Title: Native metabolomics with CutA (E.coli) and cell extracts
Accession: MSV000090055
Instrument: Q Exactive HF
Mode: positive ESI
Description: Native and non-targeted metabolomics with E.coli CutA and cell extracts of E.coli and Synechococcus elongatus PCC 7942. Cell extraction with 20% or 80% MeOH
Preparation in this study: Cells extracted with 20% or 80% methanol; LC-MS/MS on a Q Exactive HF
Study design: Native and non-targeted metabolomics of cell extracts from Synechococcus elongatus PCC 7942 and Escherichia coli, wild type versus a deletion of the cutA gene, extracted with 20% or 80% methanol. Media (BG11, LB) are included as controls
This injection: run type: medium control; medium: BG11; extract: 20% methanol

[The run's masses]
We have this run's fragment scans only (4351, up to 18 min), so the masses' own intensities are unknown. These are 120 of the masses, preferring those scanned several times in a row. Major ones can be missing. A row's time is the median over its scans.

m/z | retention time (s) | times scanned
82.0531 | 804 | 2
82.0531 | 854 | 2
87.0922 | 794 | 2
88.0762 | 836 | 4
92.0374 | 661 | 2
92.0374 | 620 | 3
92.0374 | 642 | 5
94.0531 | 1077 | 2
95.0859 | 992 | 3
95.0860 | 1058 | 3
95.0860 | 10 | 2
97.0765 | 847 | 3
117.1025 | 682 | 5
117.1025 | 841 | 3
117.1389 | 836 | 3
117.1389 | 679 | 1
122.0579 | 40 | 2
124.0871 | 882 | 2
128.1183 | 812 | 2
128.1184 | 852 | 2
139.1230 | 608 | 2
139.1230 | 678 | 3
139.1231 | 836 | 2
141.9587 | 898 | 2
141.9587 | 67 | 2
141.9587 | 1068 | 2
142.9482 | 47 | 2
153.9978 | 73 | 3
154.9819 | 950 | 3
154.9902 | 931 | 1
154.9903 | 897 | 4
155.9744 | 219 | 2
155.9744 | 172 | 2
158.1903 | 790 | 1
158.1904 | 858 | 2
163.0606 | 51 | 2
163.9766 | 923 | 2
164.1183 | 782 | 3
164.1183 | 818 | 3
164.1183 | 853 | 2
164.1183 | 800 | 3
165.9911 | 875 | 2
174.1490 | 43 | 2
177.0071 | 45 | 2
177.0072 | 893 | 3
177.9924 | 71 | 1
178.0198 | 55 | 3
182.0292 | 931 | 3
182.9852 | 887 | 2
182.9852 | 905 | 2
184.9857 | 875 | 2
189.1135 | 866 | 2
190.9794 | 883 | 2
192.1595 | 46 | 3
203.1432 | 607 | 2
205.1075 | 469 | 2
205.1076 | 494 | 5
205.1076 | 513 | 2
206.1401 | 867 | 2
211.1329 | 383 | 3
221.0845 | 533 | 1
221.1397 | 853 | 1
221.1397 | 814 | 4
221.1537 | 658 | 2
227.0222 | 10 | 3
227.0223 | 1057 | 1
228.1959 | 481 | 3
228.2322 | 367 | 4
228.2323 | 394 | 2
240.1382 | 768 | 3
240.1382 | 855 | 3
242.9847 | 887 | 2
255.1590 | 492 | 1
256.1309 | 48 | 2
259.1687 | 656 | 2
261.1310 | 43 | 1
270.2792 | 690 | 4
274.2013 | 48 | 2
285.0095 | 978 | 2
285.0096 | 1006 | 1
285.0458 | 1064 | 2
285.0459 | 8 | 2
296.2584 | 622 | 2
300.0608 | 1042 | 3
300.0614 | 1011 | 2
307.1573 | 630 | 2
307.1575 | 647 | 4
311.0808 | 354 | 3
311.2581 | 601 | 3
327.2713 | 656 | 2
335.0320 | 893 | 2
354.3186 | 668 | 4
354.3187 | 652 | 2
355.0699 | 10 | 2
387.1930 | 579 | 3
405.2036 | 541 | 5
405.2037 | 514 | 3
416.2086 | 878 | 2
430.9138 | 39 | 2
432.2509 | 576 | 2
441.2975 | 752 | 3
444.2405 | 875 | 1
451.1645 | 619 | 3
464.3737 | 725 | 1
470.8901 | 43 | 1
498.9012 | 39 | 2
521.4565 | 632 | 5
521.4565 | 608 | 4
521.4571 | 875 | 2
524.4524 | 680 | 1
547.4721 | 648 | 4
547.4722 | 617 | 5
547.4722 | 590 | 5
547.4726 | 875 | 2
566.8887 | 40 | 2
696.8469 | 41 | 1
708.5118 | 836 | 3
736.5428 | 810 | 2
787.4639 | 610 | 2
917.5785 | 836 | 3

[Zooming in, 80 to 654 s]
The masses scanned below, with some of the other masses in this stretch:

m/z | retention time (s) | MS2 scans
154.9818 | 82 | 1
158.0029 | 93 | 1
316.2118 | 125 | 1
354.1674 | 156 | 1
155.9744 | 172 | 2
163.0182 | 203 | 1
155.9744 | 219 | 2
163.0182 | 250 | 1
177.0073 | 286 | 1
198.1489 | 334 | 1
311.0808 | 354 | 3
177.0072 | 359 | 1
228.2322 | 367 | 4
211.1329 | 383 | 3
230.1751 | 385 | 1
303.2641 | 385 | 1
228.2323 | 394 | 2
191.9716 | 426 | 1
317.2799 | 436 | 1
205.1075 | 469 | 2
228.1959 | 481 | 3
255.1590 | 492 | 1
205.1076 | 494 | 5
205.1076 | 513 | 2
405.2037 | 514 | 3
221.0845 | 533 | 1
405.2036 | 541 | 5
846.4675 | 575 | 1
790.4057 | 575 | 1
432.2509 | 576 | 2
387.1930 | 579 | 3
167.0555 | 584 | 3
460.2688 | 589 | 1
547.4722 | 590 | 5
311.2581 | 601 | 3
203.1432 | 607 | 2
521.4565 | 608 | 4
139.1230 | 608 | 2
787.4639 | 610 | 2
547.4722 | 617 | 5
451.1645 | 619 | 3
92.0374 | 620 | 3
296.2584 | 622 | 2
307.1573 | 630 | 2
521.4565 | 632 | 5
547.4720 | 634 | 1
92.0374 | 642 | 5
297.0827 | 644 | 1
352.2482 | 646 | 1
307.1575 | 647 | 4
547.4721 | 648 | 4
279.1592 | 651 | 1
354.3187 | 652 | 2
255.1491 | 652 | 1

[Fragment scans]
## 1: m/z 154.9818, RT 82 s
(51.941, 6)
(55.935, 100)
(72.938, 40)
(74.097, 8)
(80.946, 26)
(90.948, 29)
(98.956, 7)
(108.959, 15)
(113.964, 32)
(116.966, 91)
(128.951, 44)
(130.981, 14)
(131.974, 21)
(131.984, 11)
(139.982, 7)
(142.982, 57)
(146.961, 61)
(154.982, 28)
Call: Likely inorganic or metal-containing ion. (p = 0.80)

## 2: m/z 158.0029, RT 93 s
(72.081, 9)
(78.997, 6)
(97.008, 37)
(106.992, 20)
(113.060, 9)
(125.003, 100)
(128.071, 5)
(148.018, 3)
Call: No confident formula. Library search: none.

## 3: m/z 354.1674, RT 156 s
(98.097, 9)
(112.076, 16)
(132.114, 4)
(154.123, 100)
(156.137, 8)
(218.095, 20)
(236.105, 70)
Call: Candidate ion formulas, none certain: C14H29NO7P+, score 0.64. If C14H29NO7P+: assigned product ions: 236.105 C9H19NO4P+, 218.095 C9H17NO3P+, 154.123 C9H16NO+, 112.076 C6H10NO+, 98.097 C6H12N+. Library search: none.

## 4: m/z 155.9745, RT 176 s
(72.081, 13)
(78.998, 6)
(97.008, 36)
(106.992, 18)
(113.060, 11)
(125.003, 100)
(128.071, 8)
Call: No confident formula. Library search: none.

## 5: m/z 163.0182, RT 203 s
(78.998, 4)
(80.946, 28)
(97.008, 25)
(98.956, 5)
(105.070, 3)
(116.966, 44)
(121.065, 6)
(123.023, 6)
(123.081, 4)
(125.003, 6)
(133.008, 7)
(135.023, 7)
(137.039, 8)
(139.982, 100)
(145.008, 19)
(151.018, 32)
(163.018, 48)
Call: Neutral losses: H2O to 145.008. No confident formula. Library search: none.

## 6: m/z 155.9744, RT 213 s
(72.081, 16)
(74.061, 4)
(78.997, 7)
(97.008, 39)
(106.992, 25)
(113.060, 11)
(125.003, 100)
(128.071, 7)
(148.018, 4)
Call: No confident formula. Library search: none.

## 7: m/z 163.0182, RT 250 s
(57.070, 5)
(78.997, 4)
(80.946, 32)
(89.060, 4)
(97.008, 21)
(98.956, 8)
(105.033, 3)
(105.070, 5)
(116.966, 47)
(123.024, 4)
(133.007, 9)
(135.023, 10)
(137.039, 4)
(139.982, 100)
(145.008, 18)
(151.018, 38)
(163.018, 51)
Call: Neutral losses: H2O to 145.008. No confident formula. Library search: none.

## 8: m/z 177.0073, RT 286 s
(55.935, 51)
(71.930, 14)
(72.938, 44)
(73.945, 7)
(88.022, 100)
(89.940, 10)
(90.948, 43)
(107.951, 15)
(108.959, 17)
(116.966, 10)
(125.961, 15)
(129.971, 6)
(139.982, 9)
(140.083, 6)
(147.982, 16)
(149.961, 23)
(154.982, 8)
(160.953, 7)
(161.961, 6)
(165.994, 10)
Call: Likely inorganic or metal-containing ion. (p = 0.80)

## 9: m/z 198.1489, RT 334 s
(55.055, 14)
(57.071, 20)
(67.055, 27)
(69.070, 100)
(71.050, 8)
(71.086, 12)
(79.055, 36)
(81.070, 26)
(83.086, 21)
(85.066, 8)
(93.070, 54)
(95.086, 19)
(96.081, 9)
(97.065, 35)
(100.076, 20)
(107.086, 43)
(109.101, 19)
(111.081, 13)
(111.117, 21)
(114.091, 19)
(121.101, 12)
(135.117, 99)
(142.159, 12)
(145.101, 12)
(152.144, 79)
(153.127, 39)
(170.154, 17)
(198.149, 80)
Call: Tentative composition C11H20NO2+. (p = 0.72).
Annotated peaks: 55.055 C4H7+ (loss of C7H13NO2) | 57.071 C4H9+ (loss of C7H11NO2) | 67.055 C5H7+ (loss of C6H13NO2) | 69.070 C5H9+ (loss of C6H11NO2) | 71.050 C4H7O+ (loss of C7H13NO) | 71.086 C5H11+ (loss of C6H9NO2) | 79.055 C6H7+ (loss of C5H13NO2) | 81.070 C6H9+ (loss of C5H11NO2) | 83.086 C6H11+ (loss of C5H9NO2) | 85.066 C5H9O+ (loss of C6H11NO) | 93.070 C7H9+ (loss of C4H11NO2) | 95.086 C7H11+ (loss of C4H9NO2) | 96.081 C6H10N+ (loss of C5H10O2) | 97.065 C6H9O+ (loss of C5H11NO) | 100.076 C5H10NO+ (loss of C6H10O) | 107.086 C8H11+ (loss of C3H9NO2) | 109.101 C8H13+ (loss of C3H7NO2) | 111.081 C7H11O+ (loss of C4H9NO) | 111.117 C8H15+ (loss of C3H5NO2) | 114.091 C6H12NO+ (loss of C5H8O) | 121.101 C9H13+ (loss of C2H7NO2) | 135.117 C10H15+ (loss of CH5NO2) | 142.159 C9H20N+ (loss of C2O2) | 145.101 C11H13+ (loss of 2 H2O + NH3) | 152.144 C10H18N+ (loss of CH2O2) | 153.127 C10H17O+ (loss of CH3NO) | 170.154 C10H20NO+ (loss of CO) | 198.149 C11H20NO2+ precursor

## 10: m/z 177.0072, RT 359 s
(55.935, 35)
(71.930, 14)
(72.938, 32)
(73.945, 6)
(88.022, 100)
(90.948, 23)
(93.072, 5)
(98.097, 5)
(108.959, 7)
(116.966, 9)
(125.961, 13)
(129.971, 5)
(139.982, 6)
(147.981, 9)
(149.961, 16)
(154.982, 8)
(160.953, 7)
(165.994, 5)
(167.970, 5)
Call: Likely inorganic or metal-containing ion. (p = 0.80)

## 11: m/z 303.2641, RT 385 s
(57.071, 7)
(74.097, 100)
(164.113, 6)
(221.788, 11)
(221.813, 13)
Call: Fragments with one fitting formula: 74.097 C4H12N+. Candidate ion formulas, none certain: C16H35N2O3+, score 0.25. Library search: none.

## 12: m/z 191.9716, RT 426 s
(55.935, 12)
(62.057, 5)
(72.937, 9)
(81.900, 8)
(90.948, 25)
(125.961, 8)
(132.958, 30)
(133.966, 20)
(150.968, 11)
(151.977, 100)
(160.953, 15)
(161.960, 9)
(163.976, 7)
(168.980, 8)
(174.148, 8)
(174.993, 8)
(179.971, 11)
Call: Likely inorganic or metal-containing ion. (p = 0.80)

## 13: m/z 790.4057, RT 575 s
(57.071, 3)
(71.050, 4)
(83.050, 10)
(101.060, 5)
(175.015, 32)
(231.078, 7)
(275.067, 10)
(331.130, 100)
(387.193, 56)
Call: Fragments with one fitting formula: 101.060 C5H9O2+, 83.050 C5H7O+. No confident formula. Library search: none.

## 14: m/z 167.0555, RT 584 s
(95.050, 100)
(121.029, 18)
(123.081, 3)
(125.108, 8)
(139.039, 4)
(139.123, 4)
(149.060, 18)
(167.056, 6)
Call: No confident formula. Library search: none.

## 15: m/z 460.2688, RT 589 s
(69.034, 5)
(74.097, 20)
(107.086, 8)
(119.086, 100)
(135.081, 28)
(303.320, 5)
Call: Fragments with one fitting formula: 135.081 C9H11O+, 119.086 C9H11+, 107.086 C8H11+, 74.097 C4H12N+. Candidate ion formulas, none certain: C26H38NO6+, score 0.32. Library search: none.

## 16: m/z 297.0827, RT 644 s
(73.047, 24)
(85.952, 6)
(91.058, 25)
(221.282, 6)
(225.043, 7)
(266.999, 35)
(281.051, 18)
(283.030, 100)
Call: Reads as iron adduct ion (FeC10H25O4S+). (p = 0.68)

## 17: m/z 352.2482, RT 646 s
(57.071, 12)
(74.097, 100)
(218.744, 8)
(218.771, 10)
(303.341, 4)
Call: The ion is C20H34NO4+. (p = 0.91).
Annotated peaks: 57.071 C4H9+ | 74.097 C4H12N+

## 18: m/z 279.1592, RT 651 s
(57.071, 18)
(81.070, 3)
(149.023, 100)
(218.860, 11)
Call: Tentative: Dibutyl phthalate (C16H22O4, [M+H]+), CCCCOC(=O)c1ccccc1C(=O)OCCCC, or a close isomer. Class: Benzenoids > Benzene and substituted derivatives.
Annotated peaks: 57.071 C4H9+ | 81.070 C6H9+ (loss of C10H14O4) | 149.023 C8H5O3+ (loss of C8H18O)

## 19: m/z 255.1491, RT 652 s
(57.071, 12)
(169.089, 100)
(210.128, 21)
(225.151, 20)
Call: Likely formula C16H18N2O ([M+H]+, ion C16H19N2O+). (p = 0.99). Likely class: Benzene and substituted derivatives.
Annotated peaks: 57.071 C4H9+ (loss of C12H10N2O) | 169.089 C12H11N+• | 210.128 C15H16N+ (loss of CH3NO)
Candidates for C16H18N2O [M+H]+, with the chance of each: N-(4-tert-butylphenyl)-N-phenylnitrous amide, CC(C)(C)c1ccc(N(N=O)c2ccccc2)cc1, p=0.48 | other, p=0.52

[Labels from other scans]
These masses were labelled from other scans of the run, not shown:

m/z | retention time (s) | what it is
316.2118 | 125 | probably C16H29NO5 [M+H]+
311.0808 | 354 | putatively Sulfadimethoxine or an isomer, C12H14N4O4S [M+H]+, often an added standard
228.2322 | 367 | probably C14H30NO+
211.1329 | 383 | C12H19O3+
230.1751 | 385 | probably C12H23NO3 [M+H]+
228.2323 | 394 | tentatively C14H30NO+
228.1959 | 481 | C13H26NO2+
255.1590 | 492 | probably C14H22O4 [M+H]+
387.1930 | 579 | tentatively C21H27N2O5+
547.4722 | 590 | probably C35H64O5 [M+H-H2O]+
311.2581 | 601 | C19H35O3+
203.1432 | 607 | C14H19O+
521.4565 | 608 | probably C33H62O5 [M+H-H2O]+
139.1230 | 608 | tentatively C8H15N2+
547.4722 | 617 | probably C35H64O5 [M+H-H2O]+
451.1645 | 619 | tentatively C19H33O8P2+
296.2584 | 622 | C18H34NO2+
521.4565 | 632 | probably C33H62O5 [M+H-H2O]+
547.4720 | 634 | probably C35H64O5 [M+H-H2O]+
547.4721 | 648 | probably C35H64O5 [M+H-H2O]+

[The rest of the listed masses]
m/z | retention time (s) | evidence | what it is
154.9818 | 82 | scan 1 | probably an inorganic or metal-containing ion
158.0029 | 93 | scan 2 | unknown
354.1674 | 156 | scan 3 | unknown
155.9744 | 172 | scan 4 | unknown
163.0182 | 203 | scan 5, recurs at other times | unknown (perhaps background, or a peak's tail)
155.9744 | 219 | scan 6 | unknown
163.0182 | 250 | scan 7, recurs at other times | unknown (perhaps background, or a peak's tail)
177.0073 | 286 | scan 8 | probably an inorganic or metal-containing ion
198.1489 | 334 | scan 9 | tentatively C11H20NO2+
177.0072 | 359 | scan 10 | probably an inorganic or metal-containing ion
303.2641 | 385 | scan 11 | unknown
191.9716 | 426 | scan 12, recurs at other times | probably an inorganic or metal-containing ion (perhaps background, or a peak's tail)
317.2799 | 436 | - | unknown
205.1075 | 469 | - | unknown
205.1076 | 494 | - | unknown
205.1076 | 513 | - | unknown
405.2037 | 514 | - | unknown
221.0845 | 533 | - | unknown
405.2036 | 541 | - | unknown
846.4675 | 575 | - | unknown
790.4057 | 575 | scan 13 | unknown
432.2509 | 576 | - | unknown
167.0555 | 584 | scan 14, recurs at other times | unknown (perhaps background, or a peak's tail)
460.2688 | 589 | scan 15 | unknown
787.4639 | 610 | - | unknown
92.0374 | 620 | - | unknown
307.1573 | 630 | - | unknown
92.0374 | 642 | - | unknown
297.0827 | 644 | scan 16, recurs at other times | probably an iron adduct ion (perhaps background, or a peak's tail)
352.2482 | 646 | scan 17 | C20H34NO4+
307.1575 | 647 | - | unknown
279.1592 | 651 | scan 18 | tentatively Dibutyl phthalate or an isomer, C16H22O4 [M+H]+, usually a lab contaminant
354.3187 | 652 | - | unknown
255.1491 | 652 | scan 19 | probably C16H18N2O [M+H]+